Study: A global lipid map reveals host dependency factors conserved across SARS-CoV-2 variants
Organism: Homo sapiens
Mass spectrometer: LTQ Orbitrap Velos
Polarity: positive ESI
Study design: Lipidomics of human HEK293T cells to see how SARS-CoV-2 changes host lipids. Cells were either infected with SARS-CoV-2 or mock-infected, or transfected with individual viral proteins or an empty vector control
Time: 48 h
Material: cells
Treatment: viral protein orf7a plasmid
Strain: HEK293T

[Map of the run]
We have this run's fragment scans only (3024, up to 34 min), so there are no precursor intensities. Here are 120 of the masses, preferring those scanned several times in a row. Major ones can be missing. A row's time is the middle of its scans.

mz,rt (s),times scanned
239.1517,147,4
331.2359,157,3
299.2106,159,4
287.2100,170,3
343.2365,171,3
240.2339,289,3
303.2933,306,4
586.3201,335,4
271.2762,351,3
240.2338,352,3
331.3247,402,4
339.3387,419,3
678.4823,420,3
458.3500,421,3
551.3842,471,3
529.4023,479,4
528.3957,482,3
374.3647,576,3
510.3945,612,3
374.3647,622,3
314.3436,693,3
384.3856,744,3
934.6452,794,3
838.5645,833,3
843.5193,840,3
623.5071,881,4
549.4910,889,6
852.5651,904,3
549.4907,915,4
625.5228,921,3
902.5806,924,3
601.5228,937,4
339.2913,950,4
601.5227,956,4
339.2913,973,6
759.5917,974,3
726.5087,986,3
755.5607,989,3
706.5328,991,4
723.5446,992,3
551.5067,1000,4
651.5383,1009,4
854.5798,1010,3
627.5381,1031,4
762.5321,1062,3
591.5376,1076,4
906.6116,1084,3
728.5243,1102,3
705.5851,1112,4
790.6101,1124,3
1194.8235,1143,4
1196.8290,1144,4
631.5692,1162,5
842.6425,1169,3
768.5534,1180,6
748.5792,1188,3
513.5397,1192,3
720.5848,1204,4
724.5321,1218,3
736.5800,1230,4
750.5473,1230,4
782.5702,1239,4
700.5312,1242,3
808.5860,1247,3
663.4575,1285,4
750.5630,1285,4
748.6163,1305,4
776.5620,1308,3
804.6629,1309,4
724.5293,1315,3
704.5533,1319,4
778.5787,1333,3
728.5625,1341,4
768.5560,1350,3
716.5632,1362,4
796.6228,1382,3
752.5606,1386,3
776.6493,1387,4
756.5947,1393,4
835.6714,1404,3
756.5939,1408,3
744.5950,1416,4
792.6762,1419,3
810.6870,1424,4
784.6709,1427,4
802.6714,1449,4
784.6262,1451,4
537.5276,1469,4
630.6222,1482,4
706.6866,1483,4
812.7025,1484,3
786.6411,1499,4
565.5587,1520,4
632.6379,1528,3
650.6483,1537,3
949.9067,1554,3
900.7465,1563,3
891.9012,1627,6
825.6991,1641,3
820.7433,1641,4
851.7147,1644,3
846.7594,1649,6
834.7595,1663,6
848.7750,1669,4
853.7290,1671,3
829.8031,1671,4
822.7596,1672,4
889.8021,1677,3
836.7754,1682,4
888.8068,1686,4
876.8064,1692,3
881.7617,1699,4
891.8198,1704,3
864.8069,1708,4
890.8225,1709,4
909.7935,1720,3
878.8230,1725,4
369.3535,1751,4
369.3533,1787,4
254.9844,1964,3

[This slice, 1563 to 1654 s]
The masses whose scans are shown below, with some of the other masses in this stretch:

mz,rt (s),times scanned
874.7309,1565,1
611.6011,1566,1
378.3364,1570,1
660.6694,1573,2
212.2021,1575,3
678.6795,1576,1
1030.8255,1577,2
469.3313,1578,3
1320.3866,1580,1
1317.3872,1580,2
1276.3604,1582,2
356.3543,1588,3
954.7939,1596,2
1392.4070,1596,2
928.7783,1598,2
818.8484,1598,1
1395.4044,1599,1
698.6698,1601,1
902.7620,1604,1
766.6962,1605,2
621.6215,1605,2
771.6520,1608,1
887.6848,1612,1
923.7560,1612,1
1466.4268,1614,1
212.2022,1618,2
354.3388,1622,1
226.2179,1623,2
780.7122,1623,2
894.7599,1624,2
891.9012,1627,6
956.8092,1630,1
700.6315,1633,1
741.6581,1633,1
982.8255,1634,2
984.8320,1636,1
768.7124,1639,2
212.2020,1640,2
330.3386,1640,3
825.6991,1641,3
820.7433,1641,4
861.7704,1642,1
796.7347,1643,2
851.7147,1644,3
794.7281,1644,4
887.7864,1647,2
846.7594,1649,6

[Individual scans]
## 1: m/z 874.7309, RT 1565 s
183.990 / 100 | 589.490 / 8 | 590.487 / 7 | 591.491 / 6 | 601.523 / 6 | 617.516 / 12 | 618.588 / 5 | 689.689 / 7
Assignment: Tentative composition C50H101NO8P+. A better scan would help confirm this.

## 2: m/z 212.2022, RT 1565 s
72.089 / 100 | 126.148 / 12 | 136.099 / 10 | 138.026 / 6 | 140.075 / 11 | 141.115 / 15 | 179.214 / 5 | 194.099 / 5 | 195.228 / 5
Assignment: Ion formula C13H26NO+; adduct and structure open. A better scan would help confirm this. Much of the strong signal is not assigned to this ion.

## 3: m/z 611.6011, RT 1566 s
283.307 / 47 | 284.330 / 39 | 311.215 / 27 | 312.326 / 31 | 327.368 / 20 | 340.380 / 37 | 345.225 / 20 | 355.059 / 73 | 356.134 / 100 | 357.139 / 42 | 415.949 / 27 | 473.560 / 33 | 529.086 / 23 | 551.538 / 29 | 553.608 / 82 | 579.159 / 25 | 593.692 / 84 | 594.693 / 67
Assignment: Ion formula C39H79O4+; adduct and structure open. A better scan would help confirm this. Much of the strong signal is not assigned to this ion.

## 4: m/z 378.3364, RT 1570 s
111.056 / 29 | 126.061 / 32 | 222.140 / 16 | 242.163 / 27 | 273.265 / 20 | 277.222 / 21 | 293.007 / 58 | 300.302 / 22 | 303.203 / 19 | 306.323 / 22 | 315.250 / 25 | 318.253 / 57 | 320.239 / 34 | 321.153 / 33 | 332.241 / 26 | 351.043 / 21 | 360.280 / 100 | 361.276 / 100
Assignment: Tentative composition C22H45NNaO2+. Another ion of the same compound would help confirm this. Much of the strong signal is not assigned to this ion.

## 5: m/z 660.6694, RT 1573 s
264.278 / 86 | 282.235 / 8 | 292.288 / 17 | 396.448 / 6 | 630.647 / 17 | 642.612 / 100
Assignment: Tentative composition C44H86NO2+. A better scan would help confirm this. Much of the strong signal is not assigned to this ion.

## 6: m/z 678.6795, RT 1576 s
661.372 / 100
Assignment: Tentative composition C44H88NO3+. A better scan would help confirm this. Much of the strong signal is not assigned to this ion.

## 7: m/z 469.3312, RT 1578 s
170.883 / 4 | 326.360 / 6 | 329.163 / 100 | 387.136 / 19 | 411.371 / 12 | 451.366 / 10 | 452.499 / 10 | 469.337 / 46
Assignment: Tentative composition C28H46NaO4+. A better scan would help confirm this. Much of the strong signal is not assigned to this ion.

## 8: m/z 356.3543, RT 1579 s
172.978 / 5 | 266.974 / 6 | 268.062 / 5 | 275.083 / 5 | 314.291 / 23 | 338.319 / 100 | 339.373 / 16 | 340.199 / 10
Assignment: Ion formula C22H46NO2+; adduct and structure open. Estimated probability 0.96.

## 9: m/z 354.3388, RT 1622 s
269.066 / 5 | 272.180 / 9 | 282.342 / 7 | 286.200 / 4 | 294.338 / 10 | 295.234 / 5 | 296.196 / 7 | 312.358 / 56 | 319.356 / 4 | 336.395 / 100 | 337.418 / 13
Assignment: Tentative composition C22H44NO2+. Much of the strong signal is not assigned to this ion.

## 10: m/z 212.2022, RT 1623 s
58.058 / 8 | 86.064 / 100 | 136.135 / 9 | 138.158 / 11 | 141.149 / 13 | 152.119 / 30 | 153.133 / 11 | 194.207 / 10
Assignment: Tentative composition C13H26NO+. A better scan would help confirm this. Much of the strong signal is not assigned to this ion.

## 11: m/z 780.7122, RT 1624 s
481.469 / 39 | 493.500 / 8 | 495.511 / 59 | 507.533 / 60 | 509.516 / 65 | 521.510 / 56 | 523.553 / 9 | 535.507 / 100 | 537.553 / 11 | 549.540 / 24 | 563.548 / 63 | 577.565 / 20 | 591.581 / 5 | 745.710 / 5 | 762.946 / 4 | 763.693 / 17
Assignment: Tentative composition C48H94NO6+.

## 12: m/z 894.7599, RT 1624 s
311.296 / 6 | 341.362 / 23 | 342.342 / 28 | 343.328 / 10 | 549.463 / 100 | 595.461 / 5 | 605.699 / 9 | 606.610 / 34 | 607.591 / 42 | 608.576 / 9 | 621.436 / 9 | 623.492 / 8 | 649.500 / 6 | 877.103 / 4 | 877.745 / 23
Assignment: Tentative composition C57H100NO6+.

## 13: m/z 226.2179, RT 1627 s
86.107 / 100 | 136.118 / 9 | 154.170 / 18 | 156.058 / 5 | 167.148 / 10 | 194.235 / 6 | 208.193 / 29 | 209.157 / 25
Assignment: Tentative composition C14H28NO+. A better scan would help confirm this. Much of the strong signal is not assigned to this ion.

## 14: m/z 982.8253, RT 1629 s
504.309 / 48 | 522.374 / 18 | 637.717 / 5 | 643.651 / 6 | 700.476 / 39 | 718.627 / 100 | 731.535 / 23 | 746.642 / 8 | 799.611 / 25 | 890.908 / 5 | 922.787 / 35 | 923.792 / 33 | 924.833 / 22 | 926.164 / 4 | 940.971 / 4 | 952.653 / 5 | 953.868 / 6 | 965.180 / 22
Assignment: Tentative composition C58H113NO8P+. Another ion of the same compound would help confirm this.

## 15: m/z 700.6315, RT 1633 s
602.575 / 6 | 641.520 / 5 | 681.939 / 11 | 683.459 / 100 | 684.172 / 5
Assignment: Tentative composition C42H86NO4S+. A better scan would help confirm this. Much of the strong signal is not assigned to this ion.

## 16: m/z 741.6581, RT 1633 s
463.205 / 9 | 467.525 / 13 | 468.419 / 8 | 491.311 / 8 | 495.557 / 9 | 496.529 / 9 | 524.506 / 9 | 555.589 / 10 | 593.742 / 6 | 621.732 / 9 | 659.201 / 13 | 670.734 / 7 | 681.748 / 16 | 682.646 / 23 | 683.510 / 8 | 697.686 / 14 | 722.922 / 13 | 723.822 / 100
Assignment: Tentative composition C44H89N2O4S+. Another ion of the same compound would help confirm this.

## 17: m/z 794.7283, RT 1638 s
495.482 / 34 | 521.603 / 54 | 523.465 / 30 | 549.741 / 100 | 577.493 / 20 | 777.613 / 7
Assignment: Tentative composition C49H96NO6+. Much of the strong signal is not assigned to this ion.

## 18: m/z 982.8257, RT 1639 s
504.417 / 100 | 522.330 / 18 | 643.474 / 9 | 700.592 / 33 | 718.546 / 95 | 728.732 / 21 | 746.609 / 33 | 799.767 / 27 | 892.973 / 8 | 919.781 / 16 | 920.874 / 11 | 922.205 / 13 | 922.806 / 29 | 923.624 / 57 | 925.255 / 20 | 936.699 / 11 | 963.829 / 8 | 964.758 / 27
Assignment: Tentative composition C58H113NO8P+. Another ion of the same compound would help confirm this.

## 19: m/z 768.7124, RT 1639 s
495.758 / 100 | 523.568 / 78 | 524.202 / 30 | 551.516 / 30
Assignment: Tentative composition C47H94NO6+. Much of the strong signal is not assigned to this ion.

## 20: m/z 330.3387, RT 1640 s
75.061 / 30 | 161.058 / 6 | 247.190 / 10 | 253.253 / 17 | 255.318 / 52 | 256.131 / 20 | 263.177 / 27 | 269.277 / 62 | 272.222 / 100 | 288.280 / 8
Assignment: Tentative composition C20H44NO2+. Much of the strong signal is not assigned to this ion.

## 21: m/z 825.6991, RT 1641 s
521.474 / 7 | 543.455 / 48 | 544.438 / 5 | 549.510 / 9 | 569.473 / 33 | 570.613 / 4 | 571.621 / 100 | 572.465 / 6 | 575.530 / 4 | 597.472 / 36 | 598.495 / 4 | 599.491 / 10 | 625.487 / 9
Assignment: Ion formula C51H94NaO6+; adduct and structure open. A better scan would help confirm this.

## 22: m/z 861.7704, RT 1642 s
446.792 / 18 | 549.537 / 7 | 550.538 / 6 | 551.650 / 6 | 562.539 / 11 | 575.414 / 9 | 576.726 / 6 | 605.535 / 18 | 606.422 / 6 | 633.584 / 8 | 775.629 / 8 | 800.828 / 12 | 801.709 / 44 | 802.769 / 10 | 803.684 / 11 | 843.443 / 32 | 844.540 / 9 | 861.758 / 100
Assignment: Tentative composition C53H101N2O6+. Another ion of the same compound would help confirm this.

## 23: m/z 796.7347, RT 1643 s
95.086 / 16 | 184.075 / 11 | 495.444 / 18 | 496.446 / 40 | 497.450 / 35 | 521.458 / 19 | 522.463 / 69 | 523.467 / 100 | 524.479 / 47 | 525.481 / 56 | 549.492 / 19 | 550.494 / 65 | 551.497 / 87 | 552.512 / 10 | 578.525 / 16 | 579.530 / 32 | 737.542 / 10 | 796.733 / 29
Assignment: Tentative composition C49H96NO6+. What was isolated is the M+2 isotope of that ion.

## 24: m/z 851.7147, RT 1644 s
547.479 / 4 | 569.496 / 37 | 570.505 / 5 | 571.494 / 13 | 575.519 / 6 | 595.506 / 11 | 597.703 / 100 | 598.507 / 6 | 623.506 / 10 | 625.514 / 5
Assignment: Ion formula C53H96NaO6+; adduct and structure open. A better scan would help confirm this.

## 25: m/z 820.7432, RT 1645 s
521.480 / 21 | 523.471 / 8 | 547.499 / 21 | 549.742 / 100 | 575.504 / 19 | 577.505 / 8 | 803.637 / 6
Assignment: Ion formula C51H98NO6+; adduct and structure open. A better scan would help confirm this. Much of the strong signal is not assigned to this ion.

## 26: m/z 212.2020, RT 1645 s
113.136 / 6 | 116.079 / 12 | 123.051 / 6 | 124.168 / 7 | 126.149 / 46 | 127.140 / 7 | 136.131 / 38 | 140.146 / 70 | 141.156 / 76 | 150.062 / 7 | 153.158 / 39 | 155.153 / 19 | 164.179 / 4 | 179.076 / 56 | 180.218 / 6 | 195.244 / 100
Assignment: Tentative composition C13H26NO+. Much of the strong signal is not assigned to this ion.

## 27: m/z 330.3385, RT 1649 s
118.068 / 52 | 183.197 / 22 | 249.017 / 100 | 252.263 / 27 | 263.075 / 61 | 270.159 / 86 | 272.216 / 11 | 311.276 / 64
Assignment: Tentative composition C20H44NO2+. Much of the strong signal is not assigned to this ion.

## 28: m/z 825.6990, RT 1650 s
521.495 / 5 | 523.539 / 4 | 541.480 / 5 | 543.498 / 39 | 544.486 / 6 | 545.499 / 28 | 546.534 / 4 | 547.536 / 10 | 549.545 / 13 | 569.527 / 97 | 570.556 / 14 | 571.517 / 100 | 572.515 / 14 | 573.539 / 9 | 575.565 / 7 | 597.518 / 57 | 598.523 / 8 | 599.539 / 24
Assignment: Ion formula C51H94NaO6+; adduct and structure open. A better scan would help confirm this.

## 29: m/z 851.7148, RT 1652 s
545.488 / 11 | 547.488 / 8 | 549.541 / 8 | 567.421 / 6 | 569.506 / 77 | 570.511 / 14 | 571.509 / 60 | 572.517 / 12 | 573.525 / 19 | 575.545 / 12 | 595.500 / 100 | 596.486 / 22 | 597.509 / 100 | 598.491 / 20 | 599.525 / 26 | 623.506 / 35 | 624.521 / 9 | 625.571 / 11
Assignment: Ion formula C53H96NaO6+; adduct and structure open. A better scan would help confirm this.

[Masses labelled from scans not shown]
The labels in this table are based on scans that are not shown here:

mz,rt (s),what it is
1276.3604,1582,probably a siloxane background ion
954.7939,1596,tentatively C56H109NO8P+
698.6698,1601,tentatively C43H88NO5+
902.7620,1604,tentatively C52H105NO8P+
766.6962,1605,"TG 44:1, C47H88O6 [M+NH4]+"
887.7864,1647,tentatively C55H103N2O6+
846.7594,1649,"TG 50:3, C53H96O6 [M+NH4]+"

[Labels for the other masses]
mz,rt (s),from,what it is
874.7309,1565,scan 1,tentatively C50H101NO8P+
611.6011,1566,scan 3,probably C39H79O4+ (the spectrum may be mixed)
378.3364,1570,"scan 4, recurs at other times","tentatively C22H45NNaO2+ (the spectrum may be mixed) (perhaps background, or a peak's tail)"
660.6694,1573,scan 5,tentatively C44H86NO2+ (the spectrum may be mixed)
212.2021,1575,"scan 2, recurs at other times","probably C13H26NO+ (the spectrum may be mixed) (perhaps background, or a peak's tail)"
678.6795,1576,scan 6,tentatively C44H88NO3+ (the spectrum may be mixed)
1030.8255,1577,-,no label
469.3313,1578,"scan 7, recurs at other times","tentatively C28H46NaO4+ (the spectrum may be mixed) (perhaps background, or a peak's tail)"
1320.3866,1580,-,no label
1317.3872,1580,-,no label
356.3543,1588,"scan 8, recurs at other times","C22H46NO2+ (perhaps background, or a peak's tail)"
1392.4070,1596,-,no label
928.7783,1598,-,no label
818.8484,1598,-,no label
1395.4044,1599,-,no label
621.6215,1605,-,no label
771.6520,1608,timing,probably [M+Na]+ of the molecule that gives 766.6962 (TG 44:1)
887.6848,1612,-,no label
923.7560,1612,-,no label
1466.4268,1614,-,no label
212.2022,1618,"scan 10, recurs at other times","tentatively C13H26NO+ (the spectrum may be mixed) (perhaps background, or a peak's tail)"
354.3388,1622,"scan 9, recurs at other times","tentatively C22H44NO2+ (the spectrum may be mixed) (perhaps background, or a peak's tail)"
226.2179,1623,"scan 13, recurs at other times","tentatively C14H28NO+ (the spectrum may be mixed) (perhaps background, or a peak's tail)"
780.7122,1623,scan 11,tentatively C48H94NO6+
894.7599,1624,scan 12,tentatively C57H100NO6+
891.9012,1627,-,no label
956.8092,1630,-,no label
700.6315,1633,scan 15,tentatively C42H86NO4S+ (the spectrum may be mixed)
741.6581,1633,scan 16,tentatively C44H89N2O4S+
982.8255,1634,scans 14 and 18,tentatively C58H113NO8P+
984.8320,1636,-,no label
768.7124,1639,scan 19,tentatively C47H94NO6+ (the spectrum may be mixed)
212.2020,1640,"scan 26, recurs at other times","tentatively C13H26NO+ (the spectrum may be mixed) (perhaps background, or a peak's tail)"
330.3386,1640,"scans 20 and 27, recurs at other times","tentatively C20H44NO2+ (the spectrum may be mixed) (perhaps background, or a peak's tail)"
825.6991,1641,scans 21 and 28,probably C51H94NaO6+
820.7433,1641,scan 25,probably C51H98NO6+ (the spectrum may be mixed)
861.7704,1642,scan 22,tentatively C53H101N2O6+
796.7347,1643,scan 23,perhaps an isotope peak of C49H96NO6+
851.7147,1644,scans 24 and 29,probably C53H96NaO6+
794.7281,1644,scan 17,tentatively C49H96NO6+ (the spectrum may be mixed)

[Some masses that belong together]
- At 1605 s, 2 masses probably come from one molecule, TG 44:1 (C47H88O6): 766.6962 [M+NH4]+ and 771.6520 [M+Na]+.